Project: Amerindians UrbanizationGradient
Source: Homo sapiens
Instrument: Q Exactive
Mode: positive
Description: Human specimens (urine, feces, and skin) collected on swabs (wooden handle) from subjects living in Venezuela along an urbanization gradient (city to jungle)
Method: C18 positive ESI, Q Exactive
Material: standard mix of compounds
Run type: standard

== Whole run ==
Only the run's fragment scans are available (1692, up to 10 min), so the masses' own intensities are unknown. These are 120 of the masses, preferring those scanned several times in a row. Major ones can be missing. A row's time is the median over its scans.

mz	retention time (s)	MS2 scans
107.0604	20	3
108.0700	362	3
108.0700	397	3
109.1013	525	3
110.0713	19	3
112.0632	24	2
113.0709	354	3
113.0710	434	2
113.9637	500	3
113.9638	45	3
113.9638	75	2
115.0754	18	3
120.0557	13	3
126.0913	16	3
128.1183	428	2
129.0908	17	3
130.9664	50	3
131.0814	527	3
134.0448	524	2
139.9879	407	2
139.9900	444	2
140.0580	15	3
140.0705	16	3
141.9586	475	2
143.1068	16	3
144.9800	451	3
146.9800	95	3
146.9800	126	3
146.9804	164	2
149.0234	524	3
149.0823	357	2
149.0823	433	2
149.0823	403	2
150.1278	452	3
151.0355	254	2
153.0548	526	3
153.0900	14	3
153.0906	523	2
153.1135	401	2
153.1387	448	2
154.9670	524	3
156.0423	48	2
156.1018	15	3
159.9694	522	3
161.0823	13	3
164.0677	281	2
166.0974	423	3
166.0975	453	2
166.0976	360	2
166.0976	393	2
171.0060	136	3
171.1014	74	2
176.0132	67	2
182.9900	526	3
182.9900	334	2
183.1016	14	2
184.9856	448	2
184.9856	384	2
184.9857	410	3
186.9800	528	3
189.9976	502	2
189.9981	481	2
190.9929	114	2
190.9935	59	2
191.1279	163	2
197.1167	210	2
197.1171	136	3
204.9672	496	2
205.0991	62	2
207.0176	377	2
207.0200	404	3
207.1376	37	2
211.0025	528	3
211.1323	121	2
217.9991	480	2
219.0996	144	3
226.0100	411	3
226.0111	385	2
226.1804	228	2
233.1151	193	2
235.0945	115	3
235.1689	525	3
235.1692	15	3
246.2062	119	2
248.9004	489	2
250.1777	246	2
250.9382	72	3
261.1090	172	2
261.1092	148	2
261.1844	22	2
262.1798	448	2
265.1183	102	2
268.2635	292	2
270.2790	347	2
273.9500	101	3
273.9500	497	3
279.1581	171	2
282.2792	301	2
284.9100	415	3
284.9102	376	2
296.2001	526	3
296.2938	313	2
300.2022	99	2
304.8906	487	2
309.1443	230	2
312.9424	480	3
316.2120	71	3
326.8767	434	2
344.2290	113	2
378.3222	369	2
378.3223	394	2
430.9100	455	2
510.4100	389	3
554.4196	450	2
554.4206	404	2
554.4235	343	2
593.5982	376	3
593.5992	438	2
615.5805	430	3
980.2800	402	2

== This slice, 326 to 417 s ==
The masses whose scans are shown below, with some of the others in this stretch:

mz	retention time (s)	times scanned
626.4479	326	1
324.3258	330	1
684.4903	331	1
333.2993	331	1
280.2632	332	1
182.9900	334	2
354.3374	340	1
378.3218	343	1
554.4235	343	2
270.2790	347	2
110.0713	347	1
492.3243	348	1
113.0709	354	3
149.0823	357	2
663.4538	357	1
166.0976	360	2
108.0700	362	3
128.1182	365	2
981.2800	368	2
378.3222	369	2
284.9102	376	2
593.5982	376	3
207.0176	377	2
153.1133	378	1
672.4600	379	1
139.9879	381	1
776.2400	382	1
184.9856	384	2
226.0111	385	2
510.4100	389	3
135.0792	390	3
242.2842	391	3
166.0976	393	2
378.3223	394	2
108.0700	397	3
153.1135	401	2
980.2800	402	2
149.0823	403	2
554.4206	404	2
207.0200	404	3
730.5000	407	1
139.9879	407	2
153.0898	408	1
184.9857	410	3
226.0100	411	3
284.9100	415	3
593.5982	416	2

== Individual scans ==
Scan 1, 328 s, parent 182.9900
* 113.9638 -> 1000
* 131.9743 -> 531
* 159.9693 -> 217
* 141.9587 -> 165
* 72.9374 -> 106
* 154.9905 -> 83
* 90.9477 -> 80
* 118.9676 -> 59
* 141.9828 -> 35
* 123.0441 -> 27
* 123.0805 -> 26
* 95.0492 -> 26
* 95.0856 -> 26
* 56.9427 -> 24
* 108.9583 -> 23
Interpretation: Reads as inorganic or metal-containing ion. (p = 0.80)

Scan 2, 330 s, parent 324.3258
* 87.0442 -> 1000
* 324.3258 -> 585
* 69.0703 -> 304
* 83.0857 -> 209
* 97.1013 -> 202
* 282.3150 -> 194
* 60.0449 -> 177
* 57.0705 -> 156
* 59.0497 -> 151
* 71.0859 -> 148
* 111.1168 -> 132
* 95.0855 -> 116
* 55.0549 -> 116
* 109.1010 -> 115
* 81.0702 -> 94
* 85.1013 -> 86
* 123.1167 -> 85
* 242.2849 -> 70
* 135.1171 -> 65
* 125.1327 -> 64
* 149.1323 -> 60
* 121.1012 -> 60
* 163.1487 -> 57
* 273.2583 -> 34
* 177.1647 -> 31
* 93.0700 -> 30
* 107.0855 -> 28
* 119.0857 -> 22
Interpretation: Best ion formula, uncertain: C21H42NO+. Another ion of the same compound would help confirm this. (p = 0.67).
Peak formulas, by exact mass:
324.3258: C21H42NO+ (precursor)
282.3150: C19H40N+ (C2H2O lost)
242.2849: C16H36N+ (C5H6O lost)
163.1487: C12H19+
149.1323: C11H17+
135.1171: C10H15+
125.1327: C9H17+
123.1167: C9H15+
121.1012: C9H13+
111.1168: C8H15+
109.1010: C8H13+
97.1013: C7H13+
95.0855: C7H11+
85.1013: C6H13+
83.0857: C6H11+
81.0702: C6H9+
71.0859: C5H11+
69.0703: C5H9+
60.0449: C2H6NO+
59.0497: C3H7O+
57.0705: C4H9+
55.0549: C4H7+

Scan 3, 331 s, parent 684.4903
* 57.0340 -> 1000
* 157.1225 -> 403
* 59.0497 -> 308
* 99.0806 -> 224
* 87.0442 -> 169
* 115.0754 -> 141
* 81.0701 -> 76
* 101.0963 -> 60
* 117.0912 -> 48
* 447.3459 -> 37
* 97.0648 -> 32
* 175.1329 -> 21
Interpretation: Best ion formula, uncertain: C34H70NO12+. (p = 0.79).
Peak formulas, by exact mass:
157.1225: C9H17O2+
117.0912: C6H13O2+
115.0754: C6H11O2+
101.0963: C6H13O+
99.0806: C6H11O+
87.0442: C4H7O2+
81.0701: C6H9+
59.0497: C3H7O+
57.0340: C3H5O+

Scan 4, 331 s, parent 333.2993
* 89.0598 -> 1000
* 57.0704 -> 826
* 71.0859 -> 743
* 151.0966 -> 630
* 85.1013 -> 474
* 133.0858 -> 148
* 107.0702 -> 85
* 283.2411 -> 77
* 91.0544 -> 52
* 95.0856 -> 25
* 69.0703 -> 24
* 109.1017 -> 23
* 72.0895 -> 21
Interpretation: Tentatively 2-[2-(2-tridecoxyethoxy)ethoxy]ethanol, CCCCCCCCCCCCCOCCOCCOCCO or a related isomer (C19H40O4, [M+H]+). (p = 0.64). Likely class: Organooxygen compounds.
Peak formulas, by exact mass:
151.0966: C6H15O4+
107.0702: C4H11O3+
91.0544: C7H7+
85.1013: C6H13+
71.0859: C5H11+
57.0704: C4H9+

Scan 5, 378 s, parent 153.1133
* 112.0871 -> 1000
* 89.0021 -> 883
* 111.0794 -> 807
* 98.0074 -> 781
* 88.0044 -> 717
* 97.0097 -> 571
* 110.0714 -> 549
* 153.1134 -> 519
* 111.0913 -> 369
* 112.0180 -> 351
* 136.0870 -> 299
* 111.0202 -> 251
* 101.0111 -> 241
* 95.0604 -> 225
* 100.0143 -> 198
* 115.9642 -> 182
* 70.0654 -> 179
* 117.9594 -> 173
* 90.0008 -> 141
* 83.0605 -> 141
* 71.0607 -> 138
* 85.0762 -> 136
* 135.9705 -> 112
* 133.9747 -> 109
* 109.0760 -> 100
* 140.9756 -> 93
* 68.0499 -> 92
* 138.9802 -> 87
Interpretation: Best ion formula, uncertain: C7H13N4+.

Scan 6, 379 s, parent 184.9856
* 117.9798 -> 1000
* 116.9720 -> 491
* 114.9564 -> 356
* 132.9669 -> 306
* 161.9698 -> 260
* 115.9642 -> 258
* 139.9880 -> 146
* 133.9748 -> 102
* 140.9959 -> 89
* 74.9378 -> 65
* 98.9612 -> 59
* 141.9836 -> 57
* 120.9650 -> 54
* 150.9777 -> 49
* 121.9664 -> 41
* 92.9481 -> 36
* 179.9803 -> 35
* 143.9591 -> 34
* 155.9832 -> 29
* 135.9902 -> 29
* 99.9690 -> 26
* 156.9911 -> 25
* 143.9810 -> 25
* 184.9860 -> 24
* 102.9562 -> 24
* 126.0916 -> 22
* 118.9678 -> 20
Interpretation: Reads as inorganic or metal-containing ion. (p = 0.80)

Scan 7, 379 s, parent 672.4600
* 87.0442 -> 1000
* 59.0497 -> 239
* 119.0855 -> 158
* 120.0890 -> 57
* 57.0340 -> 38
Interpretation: By mass alone: 119.0855 C9H11+, 87.0442 C4H7O2+, 59.0497 C3H7O+. No confident formula. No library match.

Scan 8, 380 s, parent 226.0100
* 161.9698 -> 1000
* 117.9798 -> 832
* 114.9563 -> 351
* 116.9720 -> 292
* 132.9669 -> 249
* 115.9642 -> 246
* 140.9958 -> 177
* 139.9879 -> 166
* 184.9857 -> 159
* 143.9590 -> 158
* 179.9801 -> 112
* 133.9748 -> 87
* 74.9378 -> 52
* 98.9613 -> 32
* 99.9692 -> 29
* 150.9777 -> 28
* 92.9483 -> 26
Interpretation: Reads as inorganic or metal-containing ion. (p = 0.80)

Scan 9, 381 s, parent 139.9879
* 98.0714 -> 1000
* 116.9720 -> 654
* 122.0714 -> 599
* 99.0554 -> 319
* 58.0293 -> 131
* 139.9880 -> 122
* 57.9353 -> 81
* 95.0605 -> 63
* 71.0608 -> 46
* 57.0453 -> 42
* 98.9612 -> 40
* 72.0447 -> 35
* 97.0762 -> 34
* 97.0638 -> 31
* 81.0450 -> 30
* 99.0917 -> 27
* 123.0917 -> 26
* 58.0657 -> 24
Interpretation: No confident formula. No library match.

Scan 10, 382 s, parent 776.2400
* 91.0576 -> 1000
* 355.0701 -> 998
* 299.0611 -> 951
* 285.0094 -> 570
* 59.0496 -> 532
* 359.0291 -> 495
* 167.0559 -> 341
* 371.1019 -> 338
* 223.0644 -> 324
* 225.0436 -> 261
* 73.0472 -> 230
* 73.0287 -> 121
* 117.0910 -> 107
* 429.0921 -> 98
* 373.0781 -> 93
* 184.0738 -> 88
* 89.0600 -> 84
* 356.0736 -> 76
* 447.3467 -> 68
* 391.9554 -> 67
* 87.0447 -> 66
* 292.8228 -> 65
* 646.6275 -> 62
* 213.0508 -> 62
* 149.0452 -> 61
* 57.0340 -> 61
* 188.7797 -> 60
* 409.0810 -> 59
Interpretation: Reads as siloxane background ion. (p = 0.95)

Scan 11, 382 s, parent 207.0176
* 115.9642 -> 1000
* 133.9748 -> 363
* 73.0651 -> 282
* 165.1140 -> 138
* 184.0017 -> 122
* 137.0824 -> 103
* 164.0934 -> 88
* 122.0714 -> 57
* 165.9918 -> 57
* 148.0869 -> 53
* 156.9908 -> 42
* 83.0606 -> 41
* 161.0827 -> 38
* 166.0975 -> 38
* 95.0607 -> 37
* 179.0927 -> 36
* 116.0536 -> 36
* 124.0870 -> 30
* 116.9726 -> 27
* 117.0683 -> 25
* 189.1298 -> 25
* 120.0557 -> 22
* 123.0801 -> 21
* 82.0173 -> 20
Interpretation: Reads as inorganic or metal-containing ion. A better scan would help confirm this. (p = 0.78)

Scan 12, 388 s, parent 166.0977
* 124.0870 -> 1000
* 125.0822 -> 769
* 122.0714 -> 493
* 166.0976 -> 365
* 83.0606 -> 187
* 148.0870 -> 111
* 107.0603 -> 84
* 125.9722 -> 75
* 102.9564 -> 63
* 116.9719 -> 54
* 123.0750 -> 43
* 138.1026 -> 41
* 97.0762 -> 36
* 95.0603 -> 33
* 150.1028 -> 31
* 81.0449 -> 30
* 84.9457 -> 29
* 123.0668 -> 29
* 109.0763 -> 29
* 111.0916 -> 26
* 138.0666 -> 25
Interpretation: Likely formula C8H11N3O ([M+H]+, ion C8H12N3O+). (p = 0.87).
Possible structures for C8H11N3O [M+H]+ (probability):
0.05 N-[(2-methylpyrimidin-4-yl)methyl]acetamide, CC(=O)NCc1ccnc(C)n1
0.05 CC(=O)Cc1cnc(C)nc1N (in silico)
0.03 Cc1ncc(CCC=O)c(N)n1 (in silico)
0.87 none of these
Peak formulas, by exact mass:
166.0976: C8H12N3O+ (precursor)
148.0870: C8H10N3+ (H2O lost)
138.1026: C7H12N3+ (CO lost)
124.0870: C6H10N3+ (C2H2O lost)
122.0714: C6H8N3+ (C2H4O lost)
107.0603: C6H7N2+ (C2H5NO lost)
83.0606: C4H7N2+ (C4H5NO lost)

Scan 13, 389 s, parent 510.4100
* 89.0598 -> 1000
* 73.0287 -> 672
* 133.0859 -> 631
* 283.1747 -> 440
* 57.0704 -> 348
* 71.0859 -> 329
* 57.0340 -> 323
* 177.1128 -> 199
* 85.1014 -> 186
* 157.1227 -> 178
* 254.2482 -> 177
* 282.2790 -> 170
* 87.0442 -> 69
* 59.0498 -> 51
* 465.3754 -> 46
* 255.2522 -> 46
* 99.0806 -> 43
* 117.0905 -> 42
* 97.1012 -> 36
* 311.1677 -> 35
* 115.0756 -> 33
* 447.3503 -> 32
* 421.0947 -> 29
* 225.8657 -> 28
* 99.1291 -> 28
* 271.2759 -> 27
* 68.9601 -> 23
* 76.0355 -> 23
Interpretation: By mass alone: 157.1227 C9H17O2+, 133.0859 C6H13O3+, 89.0598 C4H9O2+, 87.0442 C4H7O2+, 85.1014 C6H13+, 73.0287 C3H5O2+, 71.0859 C5H11+, 59.0498 C3H7O+, 57.0704 C4H9+, 57.0340 C3H5O+. Commonly read as 133.0859 (polyethylene glycol unit), 89.0598 (polyethylene glycol unit), though other structures fit. No confident formula. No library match.

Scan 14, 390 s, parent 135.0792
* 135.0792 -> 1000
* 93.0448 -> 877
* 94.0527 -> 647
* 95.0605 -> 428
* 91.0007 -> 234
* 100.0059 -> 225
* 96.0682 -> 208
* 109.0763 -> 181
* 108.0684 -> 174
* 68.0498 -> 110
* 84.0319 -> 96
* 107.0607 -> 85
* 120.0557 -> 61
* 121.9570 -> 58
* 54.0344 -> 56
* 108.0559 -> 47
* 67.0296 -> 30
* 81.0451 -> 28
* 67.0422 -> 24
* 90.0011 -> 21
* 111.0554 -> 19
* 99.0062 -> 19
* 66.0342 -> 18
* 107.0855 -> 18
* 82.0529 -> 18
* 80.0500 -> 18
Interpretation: Mass differences fit HCN to 108.0684. By mass alone: 120.0557 C6H6N3+, 108.0559 C5H6N3+, 107.0607 C6H7N2+, 95.0605 C5H7N2+, 93.0448 C5H5N2+, 68.0498 C4H6N+. No confident formula. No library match.

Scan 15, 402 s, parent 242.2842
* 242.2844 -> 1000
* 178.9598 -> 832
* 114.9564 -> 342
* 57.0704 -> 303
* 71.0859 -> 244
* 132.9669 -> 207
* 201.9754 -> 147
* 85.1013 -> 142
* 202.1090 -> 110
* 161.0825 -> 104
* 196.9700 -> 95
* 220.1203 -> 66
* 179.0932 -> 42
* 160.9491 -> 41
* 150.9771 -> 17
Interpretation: Ion formula C16H36N+; adduct and structure open. May be an in-source fragment. Some main peaks are unassigned, so the spectrum may be mixed.

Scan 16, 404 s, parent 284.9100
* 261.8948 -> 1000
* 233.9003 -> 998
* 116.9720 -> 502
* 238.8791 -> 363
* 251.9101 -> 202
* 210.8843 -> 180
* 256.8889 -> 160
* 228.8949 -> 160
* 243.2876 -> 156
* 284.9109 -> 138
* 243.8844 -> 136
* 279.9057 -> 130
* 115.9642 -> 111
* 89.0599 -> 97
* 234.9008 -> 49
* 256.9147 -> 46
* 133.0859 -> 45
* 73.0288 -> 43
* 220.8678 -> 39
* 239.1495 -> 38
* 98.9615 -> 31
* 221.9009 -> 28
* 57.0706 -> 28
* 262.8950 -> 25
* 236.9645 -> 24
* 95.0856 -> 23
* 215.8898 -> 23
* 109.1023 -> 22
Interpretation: Reads as inorganic or metal-containing ion. (p = 0.80)

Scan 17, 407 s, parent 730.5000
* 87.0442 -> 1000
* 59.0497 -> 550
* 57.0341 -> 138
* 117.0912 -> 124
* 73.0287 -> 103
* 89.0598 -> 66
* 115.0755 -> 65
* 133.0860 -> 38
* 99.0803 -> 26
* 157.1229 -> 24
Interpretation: By mass alone: 117.0912 C6H13O2+, 115.0755 C6H11O2+, 89.0598 C4H9O2+, 87.0442 C4H7O2+, 73.0287 C3H5O2+, 59.0497 C3H7O+, 57.0341 C3H5O+. Formula candidates: C39H73NO9P+, score 0.45; C41H68N3O8+, score 0.17. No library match.

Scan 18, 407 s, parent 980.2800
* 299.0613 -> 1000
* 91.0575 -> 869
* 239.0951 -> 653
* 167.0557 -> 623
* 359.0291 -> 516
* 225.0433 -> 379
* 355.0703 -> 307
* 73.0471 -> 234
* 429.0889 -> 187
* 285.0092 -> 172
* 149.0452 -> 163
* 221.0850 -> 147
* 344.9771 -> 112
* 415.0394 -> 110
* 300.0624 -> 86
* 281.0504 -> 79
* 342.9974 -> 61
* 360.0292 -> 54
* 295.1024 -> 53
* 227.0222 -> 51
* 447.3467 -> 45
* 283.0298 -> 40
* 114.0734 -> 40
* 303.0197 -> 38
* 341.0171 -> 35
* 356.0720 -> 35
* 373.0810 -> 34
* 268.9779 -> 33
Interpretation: Reads as siloxane background ion. (p = 0.95)

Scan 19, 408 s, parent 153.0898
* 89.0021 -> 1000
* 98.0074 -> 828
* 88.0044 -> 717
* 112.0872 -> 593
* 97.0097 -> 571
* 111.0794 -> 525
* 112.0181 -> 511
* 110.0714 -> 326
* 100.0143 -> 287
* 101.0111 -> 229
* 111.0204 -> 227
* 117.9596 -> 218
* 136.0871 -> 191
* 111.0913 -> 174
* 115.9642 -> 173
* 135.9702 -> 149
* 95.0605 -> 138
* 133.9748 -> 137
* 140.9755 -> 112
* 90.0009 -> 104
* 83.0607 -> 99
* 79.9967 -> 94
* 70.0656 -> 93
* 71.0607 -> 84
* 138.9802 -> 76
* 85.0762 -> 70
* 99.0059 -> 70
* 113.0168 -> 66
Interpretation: Mass differences fit C2H2O to 111.0794. By mass alone: 136.0871 C7H10N3+, 112.0872 C5H10N3+, 111.0913 C6H11N2+, 110.0714 C5H8N3+, 95.0605 C5H7N2+, 85.0762 C4H9N2+, 83.0607 C4H7N2+. Commonly read as 110.0714 (histidine immonium), though other structures fit. No confident formula. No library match.

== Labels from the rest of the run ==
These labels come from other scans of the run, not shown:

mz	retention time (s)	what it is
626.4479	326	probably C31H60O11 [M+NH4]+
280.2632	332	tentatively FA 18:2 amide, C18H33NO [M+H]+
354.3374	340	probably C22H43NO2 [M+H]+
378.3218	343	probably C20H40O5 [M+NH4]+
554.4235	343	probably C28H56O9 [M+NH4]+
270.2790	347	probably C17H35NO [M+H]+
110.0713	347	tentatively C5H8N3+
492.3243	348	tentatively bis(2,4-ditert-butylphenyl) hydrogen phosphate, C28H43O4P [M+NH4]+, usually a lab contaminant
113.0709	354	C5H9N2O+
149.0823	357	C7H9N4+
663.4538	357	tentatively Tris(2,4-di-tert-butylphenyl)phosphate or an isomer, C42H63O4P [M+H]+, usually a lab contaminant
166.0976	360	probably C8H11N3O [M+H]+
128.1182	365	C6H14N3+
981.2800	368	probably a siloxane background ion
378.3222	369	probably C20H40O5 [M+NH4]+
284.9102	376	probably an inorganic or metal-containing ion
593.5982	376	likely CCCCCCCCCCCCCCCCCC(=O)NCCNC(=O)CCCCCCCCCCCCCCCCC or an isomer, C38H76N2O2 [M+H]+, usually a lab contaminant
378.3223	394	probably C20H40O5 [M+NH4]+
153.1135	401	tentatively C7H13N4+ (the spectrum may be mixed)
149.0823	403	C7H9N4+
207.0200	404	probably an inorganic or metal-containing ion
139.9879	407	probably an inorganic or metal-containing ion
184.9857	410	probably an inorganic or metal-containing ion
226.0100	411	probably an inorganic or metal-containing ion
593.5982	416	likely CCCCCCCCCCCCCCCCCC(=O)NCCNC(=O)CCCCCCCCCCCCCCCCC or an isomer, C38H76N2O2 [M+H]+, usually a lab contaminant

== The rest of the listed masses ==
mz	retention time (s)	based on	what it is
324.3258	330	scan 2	tentatively C21H42NO+
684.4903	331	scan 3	tentatively C34H70NO12+
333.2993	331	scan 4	tentatively 2-[2-(2-tridecoxyethoxy)ethoxy]ethanol or an isomer, C19H40O4 [M+H]+, usually a lab contaminant
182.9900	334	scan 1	probably an inorganic or metal-containing ion
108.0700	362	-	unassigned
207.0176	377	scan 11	probably an inorganic or metal-containing ion
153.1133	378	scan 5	tentatively C7H13N4+
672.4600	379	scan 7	unassigned
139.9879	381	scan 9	unassigned
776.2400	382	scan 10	probably a siloxane background ion
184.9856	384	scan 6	probably an inorganic or metal-containing ion
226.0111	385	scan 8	probably an inorganic or metal-containing ion
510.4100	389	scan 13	unassigned
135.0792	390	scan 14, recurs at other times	unassigned (perhaps background, or a peak's tail)
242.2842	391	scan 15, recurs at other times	probably C16H36N+ (the spectrum may be mixed) (perhaps background, or a peak's tail)
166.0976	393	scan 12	probably C8H11N3O [M+H]+
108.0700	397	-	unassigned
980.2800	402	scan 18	probably a siloxane background ion
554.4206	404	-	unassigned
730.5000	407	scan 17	unassigned
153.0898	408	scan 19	unassigned
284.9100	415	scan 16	probably an inorganic or metal-containing ion